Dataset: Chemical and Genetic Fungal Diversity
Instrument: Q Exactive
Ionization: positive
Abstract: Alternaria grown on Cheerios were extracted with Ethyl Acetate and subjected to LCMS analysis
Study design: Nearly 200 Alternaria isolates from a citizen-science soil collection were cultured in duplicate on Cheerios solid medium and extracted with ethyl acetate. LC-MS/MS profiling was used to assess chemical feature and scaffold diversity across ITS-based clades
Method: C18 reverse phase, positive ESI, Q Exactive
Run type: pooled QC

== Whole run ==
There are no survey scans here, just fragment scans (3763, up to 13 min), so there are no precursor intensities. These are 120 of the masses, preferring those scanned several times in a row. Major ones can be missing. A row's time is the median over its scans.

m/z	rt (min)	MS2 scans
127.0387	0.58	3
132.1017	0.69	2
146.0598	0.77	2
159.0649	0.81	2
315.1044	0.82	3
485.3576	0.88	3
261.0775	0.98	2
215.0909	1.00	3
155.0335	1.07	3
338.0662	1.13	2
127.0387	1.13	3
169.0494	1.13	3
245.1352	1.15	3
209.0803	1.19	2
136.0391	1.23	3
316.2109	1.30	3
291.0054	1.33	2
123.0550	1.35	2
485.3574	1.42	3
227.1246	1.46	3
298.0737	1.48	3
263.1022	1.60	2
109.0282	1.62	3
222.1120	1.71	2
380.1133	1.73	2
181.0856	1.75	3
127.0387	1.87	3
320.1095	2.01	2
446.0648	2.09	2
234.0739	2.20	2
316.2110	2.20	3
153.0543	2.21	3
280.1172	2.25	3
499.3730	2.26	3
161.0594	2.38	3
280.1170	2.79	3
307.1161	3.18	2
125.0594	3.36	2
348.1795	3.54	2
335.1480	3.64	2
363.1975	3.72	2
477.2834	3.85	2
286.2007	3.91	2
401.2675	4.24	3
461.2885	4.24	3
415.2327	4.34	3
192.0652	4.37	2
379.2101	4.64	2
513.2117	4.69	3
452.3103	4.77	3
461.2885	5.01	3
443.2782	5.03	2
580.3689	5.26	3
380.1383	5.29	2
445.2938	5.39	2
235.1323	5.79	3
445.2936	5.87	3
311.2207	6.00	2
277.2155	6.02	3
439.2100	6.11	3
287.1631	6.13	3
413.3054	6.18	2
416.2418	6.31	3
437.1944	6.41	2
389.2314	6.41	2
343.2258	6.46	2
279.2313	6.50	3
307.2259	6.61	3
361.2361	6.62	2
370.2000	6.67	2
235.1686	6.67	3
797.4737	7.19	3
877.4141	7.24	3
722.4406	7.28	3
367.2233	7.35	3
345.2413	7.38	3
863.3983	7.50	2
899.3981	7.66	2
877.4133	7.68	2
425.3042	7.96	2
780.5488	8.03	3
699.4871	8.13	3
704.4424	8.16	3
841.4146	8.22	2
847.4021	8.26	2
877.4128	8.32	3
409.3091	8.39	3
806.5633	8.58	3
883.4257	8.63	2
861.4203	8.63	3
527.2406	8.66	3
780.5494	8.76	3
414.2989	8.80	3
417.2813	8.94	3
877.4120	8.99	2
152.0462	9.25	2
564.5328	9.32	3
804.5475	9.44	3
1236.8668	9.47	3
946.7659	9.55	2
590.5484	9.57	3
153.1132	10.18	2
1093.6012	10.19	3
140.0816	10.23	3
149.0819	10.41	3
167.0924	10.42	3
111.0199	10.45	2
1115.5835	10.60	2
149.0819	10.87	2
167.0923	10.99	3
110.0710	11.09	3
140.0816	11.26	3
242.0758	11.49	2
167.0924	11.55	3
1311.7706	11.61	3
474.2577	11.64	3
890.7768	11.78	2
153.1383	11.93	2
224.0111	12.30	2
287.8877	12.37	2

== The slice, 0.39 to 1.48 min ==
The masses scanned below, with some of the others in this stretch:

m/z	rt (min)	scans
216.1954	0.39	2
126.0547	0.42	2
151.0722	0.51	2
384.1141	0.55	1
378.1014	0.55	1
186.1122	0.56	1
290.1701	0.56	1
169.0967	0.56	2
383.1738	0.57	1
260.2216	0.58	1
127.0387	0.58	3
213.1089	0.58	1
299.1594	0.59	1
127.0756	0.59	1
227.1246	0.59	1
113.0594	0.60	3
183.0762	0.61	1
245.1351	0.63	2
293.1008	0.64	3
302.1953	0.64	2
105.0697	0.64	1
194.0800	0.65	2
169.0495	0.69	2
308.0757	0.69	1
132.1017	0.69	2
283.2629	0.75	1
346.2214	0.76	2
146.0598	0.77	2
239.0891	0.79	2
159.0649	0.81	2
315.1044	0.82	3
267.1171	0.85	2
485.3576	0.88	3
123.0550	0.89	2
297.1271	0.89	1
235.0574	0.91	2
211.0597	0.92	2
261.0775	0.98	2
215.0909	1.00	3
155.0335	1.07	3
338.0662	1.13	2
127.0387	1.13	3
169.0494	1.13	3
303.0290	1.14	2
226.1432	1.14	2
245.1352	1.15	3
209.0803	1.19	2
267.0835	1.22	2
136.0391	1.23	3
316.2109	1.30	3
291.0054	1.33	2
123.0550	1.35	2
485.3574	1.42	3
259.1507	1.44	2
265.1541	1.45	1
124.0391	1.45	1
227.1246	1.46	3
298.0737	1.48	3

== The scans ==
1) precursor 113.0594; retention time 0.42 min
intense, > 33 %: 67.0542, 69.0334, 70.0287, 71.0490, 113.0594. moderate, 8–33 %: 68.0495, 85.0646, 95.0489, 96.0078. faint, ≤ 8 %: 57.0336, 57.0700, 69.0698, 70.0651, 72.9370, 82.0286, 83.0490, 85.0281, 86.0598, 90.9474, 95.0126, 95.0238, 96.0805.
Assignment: Composition C6H9O2+; not identified further.
Peaks: 57.0336 = C3H5O+; 57.0700 = C4H9+; 67.0542 = C5H7+; 69.0334 = C4H5O+; 69.0698 = C5H9+; 71.0490 = C4H7O+; 83.0490 = C5H7O+; 85.0281 = C4H5O2+; 85.0646 = C5H9O+; 95.0489 = C6H7O+; 113.0594 = C6H9O2+ (precursor)
Possible structures for C6H10O3 [M+H-H2O]+ (probability): (Hydroxyethyl)methacrylate, C=C(C)C(=O)OCCO: 0.14; other: 0.86

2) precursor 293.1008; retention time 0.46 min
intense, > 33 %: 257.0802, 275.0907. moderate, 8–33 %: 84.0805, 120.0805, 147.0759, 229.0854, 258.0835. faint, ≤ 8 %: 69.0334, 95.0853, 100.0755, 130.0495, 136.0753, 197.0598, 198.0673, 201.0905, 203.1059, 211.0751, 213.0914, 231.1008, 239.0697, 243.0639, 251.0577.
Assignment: Neutral losses: H2O to 275.0907, 2 H2O to 257.0802, CH2O2 + H2O to 229.0854. Low-mass fragments fit 147.0759 C5H11N2O3+, 130.0495 C5H8NO3+, 120.0805 C8H10N+, 84.0805 C5H10N+.

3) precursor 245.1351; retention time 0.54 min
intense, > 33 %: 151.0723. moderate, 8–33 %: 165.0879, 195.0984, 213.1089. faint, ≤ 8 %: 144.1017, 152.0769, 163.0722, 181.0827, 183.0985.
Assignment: Ion formula probably C8H17N6O3+. This scan alone may not settle the call.
Peaks: 163.0722 = C6H7N6+; 165.0879 = C6H9N6+; 181.0827 = C6H9N6O+; 183.0985 = C6H11N6O+; 195.0984 = C7H11N6O+; 213.1089 = C7H13N6O2+
Possible structures for C8H16N6O3 [M+H]+ (probability): COCNc1nc(NCO)nc(NCOC)n1: 0.25; COCN(COC)c1nc(N)nc(NCO)n1: 0.11; other: 0.64

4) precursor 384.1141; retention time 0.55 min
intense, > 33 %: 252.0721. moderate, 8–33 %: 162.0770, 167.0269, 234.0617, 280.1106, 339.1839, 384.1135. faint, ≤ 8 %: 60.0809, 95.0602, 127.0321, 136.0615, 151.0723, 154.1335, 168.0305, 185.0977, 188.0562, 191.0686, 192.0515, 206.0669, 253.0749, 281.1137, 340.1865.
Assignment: Tentatively S-N6-succinyladenosine, O=C(O)CC(Nc1ncnc2c1ncn2C1OC(CO)C(O)C1O)C(=O)O (C14H17N5O8, [M+H]+).
Peaks: 95.0602 = C5H7N2+; 136.0615 = C5H6N5+; 162.0770 = C7H8N5+; 192.0515 = C7H6N5O2+; 206.0669 = C8H8N5O2+; 234.0617 = C9H8N5O3+; 252.0721 = C9H10N5O4+; 384.1135 = C14H18N5O8+ (precursor)
Possible structures for C14H17N5O8 [M+H]+ (probability): S-N6-succinyladenosine, O=C(O)CC(Nc1ncnc2c1ncn2C1OC(CO)C(O)C1O)C(=O)O: 0.52; other: 0.48

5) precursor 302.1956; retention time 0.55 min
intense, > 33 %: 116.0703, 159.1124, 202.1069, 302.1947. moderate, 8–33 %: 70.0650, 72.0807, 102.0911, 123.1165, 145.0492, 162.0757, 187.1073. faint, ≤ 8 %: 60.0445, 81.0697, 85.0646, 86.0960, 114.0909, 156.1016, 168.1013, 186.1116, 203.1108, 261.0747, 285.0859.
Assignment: [M+H]+ of C15H27NO5; a weak lead is CC1(C)CC(O)CC(C)(C)N1CCOC(=O)CCC(=O)O or something close to it.
Peaks: 70.0650 = C4H8N+; 72.0807 = C4H10N+; 81.0697 = C6H9+; 85.0646 = C5H9O+; 86.0960 = C5H12N+; 102.0911 = C5H12NO+; 116.0703 = C5H10NO2+; 123.1165 = C9H15+; 145.0492 = C6H9O4+; 156.1016 = C8H14NO2+; 162.0757 = C6H12NO4+; 186.1116 = C9H16NO3+; 202.1069 = C9H16NO4+; 302.1947 = C15H28NO5+ (precursor)
Possible structures for C15H27NO5 [M+H]+ (probability): CC1(C)CC(O)CC(C)(C)N1CCOC(=O)CCC(=O)O: 0.35; CC1(C)CC(OC(=O)CCC(=O)O)CC(C)(C)N1CCO: 0.05; CC1(C)CC(O)CC(C)(C)N1CCOC(=O)CCOC=O: 0.03; other: 0.57

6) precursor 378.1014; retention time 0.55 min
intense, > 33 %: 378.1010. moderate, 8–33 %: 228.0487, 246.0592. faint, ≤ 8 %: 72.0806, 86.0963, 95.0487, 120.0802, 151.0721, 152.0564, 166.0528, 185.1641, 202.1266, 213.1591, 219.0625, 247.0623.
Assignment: Ion formula probably C13H17N5NaO7+.
Peaks: 72.0806 = C4H10N+; 86.0963 = C5H12N+; 120.0802 = C8H10N+; 151.0721 = C7H12NaO2+; 152.0564 = C5H6N5O+; 166.0528 = C11H6N2+•; 219.0625 = C10H12NaO4+; 228.0487 = C8H7N5NaO2+; 246.0592 = C8H9N5NaO3+; 378.1010 = C13H17N5NaO7+ (precursor)

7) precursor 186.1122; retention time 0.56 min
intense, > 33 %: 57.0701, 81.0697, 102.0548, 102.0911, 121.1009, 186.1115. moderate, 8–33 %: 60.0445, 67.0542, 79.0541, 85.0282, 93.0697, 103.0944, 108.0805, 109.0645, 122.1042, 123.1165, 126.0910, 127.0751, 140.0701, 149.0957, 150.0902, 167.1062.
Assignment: C9H16NO3+; most likely C9H15NO3 as [M+H]+. No structure assigned.
Peaks: 57.0701 = C4H9+; 60.0445 = C2H6NO+; 67.0542 = C5H7+; 79.0541 = C6H7+; 81.0697 = C6H9+; 85.0282 = C4H5O2+; 93.0697 = C7H9+; 102.0548 = C4H8NO2+; 102.0911 = C5H12NO+; 108.0805 = C7H10N+; 109.0645 = C7H9O+; 126.0910 = C7H12NO+; 127.0751 = C7H11O2+; 140.0701 = C7H10NO2+; 150.0902 = C9H12NO+; 186.1115 = C9H16NO3+ (precursor)
Possible structures for C9H15NO3 [M+H]+ (probability): CC(=O)CC(=O)NC(=O)CC(C)C (in silico): 0.07; 2-methyl-N-(3-oxobutanoyl)butanamide, CCC(C)C(=O)NC(=O)CC(C)=O: 0.06; N-(3-oxobutanoyl)pentanamide, CCCCC(=O)NC(=O)CC(C)=O: 0.04; other: 0.83

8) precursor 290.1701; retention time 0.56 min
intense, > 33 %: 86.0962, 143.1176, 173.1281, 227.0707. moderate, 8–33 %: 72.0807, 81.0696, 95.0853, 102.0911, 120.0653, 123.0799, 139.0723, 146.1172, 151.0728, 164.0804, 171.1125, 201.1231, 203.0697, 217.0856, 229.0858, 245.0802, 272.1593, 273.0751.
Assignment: C12H24N3O5+; most likely C12H23N3O5 as [M+H]+. No structure assigned.
Peaks: 72.0807 = C4H10N+; 81.0696 = C6H9+; 86.0962 = C5H12N+; 95.0853 = C7H11+; 102.0911 = C5H12NO+; 120.0653 = C4H10NO3+; 123.0799 = C8H11O+; 143.1176 = C7H15N2O+; 146.1172 = C7H16NO2+; 171.1125 = C8H15N2O2+; 173.1281 = C8H17N2O2+; 201.1231 = C9H17N2O3+; 272.1593 = C12H22N3O4+
Possible structures for C12H23N3O5 [M+H]+ (probability): Gly-Ile-Thr, CCC(C)C(NC(=O)CN)C(=O)NC(C(=O)O)C(C)O: 0.21; Gly-Leu-Thr, CC(C)CC(NC(=O)CN)C(=O)NC(C(=O)O)C(C)O: 0.04; Leu-Ser-Ala, CC(C)CC(N)C(=O)NC(CO)C(=O)NC(C)C(=O)O: 0.04; Leu-Gly-Thr, CC(C)CC(N)C(=O)NCC(=O)NC(C(=O)O)C(C)O: 0.03; other: 0.68

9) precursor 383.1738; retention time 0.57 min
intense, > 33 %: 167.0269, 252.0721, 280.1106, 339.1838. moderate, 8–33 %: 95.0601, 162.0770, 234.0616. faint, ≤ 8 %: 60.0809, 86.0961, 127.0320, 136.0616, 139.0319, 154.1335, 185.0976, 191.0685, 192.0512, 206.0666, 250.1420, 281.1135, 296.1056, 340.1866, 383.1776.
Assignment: Neutral losses: CO2 to 339.1838. Low-mass fragments fit 162.0770 C7H8N5+, 154.1335 C8H16N3+, 136.0616 C5H6N5+, 95.0601 C5H7N2+, 60.0809 C3H10N+.

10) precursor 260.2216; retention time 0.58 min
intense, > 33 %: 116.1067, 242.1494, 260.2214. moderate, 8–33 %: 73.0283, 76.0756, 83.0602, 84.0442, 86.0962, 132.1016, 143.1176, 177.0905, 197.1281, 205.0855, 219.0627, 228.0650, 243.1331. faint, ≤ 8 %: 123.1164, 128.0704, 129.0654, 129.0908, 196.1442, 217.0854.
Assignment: Low-mass fragments fit 132.1016 C6H14NO2+, 129.0908 C7H13O2+, 116.1067 C6H14NO+, 86.0962 C5H12N+, 76.0756 C3H10NO+, 73.0283 C3H5O2+. Often a marker: 86.0962 (leucine or isoleucine immonium); isomers are possible.

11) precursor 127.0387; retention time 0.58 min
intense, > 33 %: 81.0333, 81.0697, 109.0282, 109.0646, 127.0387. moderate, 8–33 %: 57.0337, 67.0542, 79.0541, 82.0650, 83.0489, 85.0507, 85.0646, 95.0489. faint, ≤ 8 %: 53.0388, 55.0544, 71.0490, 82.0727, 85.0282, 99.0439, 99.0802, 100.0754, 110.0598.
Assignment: Composition C6H7O3+; not identified further.

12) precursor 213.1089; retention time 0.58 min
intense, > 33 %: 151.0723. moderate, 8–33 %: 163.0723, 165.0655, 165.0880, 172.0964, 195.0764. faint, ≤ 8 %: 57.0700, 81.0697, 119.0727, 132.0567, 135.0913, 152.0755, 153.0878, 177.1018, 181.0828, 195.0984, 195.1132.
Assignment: Low-mass fragments fit 172.0964 C8H14NO3+, 57.0700 C4H9+.

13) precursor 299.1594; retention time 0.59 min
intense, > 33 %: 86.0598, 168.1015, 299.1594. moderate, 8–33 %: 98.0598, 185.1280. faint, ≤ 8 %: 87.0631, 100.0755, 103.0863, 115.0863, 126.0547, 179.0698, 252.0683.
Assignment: Ion formula probably C14H23N2O5+.
Peaks: 86.0598 = C4H8NO+; 98.0598 = C5H8NO+; 126.0547 = C6H8NO2+; 168.1015 = C9H14NO2+; 185.1280 = C9H17N2O2+; 299.1594 = C14H23N2O5+ (precursor)

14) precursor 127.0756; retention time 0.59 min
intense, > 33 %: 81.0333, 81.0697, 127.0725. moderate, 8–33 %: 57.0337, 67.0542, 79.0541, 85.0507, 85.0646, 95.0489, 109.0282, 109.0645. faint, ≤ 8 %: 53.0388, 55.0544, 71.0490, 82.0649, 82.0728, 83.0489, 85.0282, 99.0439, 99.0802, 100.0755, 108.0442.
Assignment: Neutral losses: H2O to 109.0645, C2H2O to 85.0646, CH2O2 to 81.0697, C2H6O to 81.0333. Low-mass fragments fit 109.0645 C7H9O+, 99.0802 C6H11O+, 99.0439 C5H7O2+, 95.0489 C6H7O+, 85.0646 C5H9O+, 85.0282 C4H5O2+, 83.0489 C5H7O+, 82.0649 C5H8N+, 81.0697 C6H9+, 81.0333 C5H5O+, 79.0541 C6H7+, 71.0490 C4H7O+, 67.0542 C5H7+, 57.0337 C3H5O+, 55.0544 C4H7+, 53.0388 C4H5+.

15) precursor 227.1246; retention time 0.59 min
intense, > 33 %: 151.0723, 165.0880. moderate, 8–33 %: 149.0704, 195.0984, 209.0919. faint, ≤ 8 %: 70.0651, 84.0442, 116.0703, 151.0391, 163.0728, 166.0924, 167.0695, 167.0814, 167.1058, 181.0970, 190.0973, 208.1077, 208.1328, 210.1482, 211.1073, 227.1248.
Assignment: Neutral losses: CH4O to 195.0984.

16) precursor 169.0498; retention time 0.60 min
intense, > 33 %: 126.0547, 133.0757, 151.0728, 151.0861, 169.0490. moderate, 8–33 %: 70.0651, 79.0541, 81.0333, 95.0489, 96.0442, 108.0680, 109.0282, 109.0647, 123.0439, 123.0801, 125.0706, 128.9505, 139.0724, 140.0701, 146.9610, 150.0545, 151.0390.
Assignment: C8H9O4+; most likely C8H8O4 as [M+H]+. No structure assigned. Much of the strong signal is not assigned to this ion.

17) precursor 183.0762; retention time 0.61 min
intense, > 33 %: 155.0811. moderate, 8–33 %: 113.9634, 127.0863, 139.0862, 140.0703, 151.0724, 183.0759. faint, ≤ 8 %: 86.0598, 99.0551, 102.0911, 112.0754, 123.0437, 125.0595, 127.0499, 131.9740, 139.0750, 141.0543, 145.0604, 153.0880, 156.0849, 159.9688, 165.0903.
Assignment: Ion formula probably C8H11N2O3+.
Peaks: 86.0598 = C4H8NO+; 99.0551 = C4H7N2O+; 112.0754 = C6H10NO+; 123.0437 = C7H7O2+; 125.0595 = C7H9O2+; 127.0499 = C5H7N2O2+; 127.0863 = C6H11N2O+; 139.0862 = C7H11N2O+; 140.0703 = C7H10NO2+; 141.0543 = C7H9O3+; 145.0604 = C5H9N2O3+; 155.0811 = C7H11N2O2+; 183.0759 = C8H11N2O3+ (precursor)

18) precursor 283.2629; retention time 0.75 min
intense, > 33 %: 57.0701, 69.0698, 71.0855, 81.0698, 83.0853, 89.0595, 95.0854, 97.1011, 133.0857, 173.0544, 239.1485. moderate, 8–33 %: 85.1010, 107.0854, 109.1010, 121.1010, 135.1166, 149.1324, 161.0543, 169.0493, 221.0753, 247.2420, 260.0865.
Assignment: Composition C18H35O2+; not identified further.
Peaks: 57.0701 = C4H9+; 69.0698 = C5H9+; 71.0855 = C5H11+; 81.0698 = C6H9+; 83.0853 = C6H11+; 85.1010 = C6H13+; 95.0854 = C7H11+; 97.1011 = C7H13+; 107.0854 = C8H11+; 109.1010 = C8H13+; 121.1010 = C9H13+; 135.1166 = C10H15+; 149.1324 = C11H17+; 247.2420 = C18H31+

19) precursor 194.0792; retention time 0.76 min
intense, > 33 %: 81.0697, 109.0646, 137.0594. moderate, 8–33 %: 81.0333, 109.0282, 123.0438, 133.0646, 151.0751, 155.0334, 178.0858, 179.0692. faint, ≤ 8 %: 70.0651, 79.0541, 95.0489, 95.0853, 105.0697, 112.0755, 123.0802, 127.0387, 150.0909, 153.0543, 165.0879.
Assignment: Low-mass fragments fit 151.0751 C9H11O2+, 150.0909 C9H12NO+, 123.0438 C7H7O2+, 109.0646 C7H9O+, 109.0282 C6H5O2+, 105.0697 C8H9+, 95.0853 C7H11+, 95.0489 C6H7O+, 81.0697 C6H9+, 81.0333 C5H5O+, 70.0651 C4H8N+.

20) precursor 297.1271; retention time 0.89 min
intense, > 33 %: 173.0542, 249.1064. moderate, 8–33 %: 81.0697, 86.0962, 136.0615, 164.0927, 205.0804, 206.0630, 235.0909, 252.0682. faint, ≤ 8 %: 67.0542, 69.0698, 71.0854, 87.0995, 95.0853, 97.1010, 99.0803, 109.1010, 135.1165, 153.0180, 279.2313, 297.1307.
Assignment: Neutral losses: C3H9NO2 to 206.0630. Low-mass fragments fit 99.0803 C6H11O+, 95.0853 C7H11+, 86.0962 C5H12N+, 81.0697 C6H9+, 71.0854 C5H11+, 67.0542 C5H7+.

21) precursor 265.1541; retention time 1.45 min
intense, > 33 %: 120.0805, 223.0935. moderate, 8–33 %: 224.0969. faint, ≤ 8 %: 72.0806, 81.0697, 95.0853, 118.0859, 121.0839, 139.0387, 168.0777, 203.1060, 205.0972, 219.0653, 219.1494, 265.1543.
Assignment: [M+H]+ of C14H20N2O3; a weak lead is Phenylalanylvaline, CC(C)C(NC(=O)C(N)Cc1ccccc1)C(=O)O or something close to it. Class: Carboxylic acids and derivatives.
Peaks: 120.0805 = C8H10N+; 205.0972 = C11H13N2O2+; 265.1543 = C14H21N2O3+ (precursor)
Possible structures for C14H20N2O3 [M+H]+ (probability): Phenylalanylvaline, CC(C)C(NC(=O)C(N)Cc1ccccc1)C(=O)O: 0.12; CC(C)C(NC(=O)CNCc1ccccc1)C(=O)O: 0.04; other: 0.84

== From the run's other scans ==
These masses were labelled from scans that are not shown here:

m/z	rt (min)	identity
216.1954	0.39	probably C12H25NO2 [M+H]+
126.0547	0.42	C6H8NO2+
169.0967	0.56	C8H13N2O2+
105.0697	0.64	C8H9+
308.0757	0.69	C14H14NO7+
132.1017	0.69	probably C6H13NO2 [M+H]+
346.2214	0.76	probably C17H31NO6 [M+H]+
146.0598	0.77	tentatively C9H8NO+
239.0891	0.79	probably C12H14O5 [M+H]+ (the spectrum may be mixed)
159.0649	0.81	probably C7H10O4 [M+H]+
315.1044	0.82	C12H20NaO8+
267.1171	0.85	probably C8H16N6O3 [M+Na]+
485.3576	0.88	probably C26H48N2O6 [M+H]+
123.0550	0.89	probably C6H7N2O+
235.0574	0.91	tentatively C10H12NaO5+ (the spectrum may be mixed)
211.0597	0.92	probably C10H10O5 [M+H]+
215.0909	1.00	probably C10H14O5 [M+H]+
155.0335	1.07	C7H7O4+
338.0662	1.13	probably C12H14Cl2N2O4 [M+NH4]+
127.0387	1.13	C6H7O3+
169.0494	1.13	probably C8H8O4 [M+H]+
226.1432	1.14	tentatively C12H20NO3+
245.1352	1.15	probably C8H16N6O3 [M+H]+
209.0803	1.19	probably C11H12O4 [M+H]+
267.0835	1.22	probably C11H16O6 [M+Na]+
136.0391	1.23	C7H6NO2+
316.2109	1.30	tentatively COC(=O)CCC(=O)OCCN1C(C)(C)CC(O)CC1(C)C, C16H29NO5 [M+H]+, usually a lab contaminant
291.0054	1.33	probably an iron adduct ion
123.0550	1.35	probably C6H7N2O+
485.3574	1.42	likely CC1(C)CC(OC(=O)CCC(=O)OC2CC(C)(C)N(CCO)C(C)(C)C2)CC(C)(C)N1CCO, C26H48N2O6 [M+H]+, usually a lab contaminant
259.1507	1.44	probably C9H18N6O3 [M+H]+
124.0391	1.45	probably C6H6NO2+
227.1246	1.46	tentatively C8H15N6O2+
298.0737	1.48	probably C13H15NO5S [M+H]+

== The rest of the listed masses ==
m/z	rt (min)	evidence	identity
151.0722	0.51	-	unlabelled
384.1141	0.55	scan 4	tentatively S-N6-succinyladenosine, C14H17N5O8 [M+H]+
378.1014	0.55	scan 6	tentatively C13H17N5NaO7+
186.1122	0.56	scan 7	probably C9H15NO3 [M+H]+
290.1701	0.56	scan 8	probably C12H23N3O5 [M+H]+
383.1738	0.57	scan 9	unlabelled
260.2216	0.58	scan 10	unlabelled
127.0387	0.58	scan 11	probably C6H7O3+
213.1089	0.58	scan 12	unlabelled
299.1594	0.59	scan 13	tentatively C14H23N2O5+
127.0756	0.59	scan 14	unlabelled
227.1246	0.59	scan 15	unlabelled
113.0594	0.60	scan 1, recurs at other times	C6H9O2+ (perhaps background, or a peak's tail)
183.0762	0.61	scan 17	tentatively C8H11N2O3+
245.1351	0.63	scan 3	tentatively C8H17N6O3+
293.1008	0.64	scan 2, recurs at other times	unlabelled (perhaps background, or a peak's tail)
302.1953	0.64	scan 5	tentatively CC1(C)CC(O)CC(C)(C)N1CCOC(=O)CCC(=O)O or an isomer, C15H27NO5 [M+H]+, usually a lab contaminant
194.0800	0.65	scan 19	unlabelled
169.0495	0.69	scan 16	probably C8H8O4 [M+H]+ (the spectrum may be mixed)
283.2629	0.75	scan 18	C18H35O2+
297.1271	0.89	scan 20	unlabelled
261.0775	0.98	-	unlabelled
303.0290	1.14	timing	probably [M+H-H2O]+ of the molecule that gives 338.0662 (C12H14Cl2N2O4)
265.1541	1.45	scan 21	tentatively Phenylalanylvaline or an isomer, C14H20N2O3 [M+H]+

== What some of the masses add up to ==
- At 1.13 min, 2 masses probably come from one molecule, C12H14Cl2N2O4: 338.0662 [M+NH4]+ and 303.0290 [M+H-H2O]+.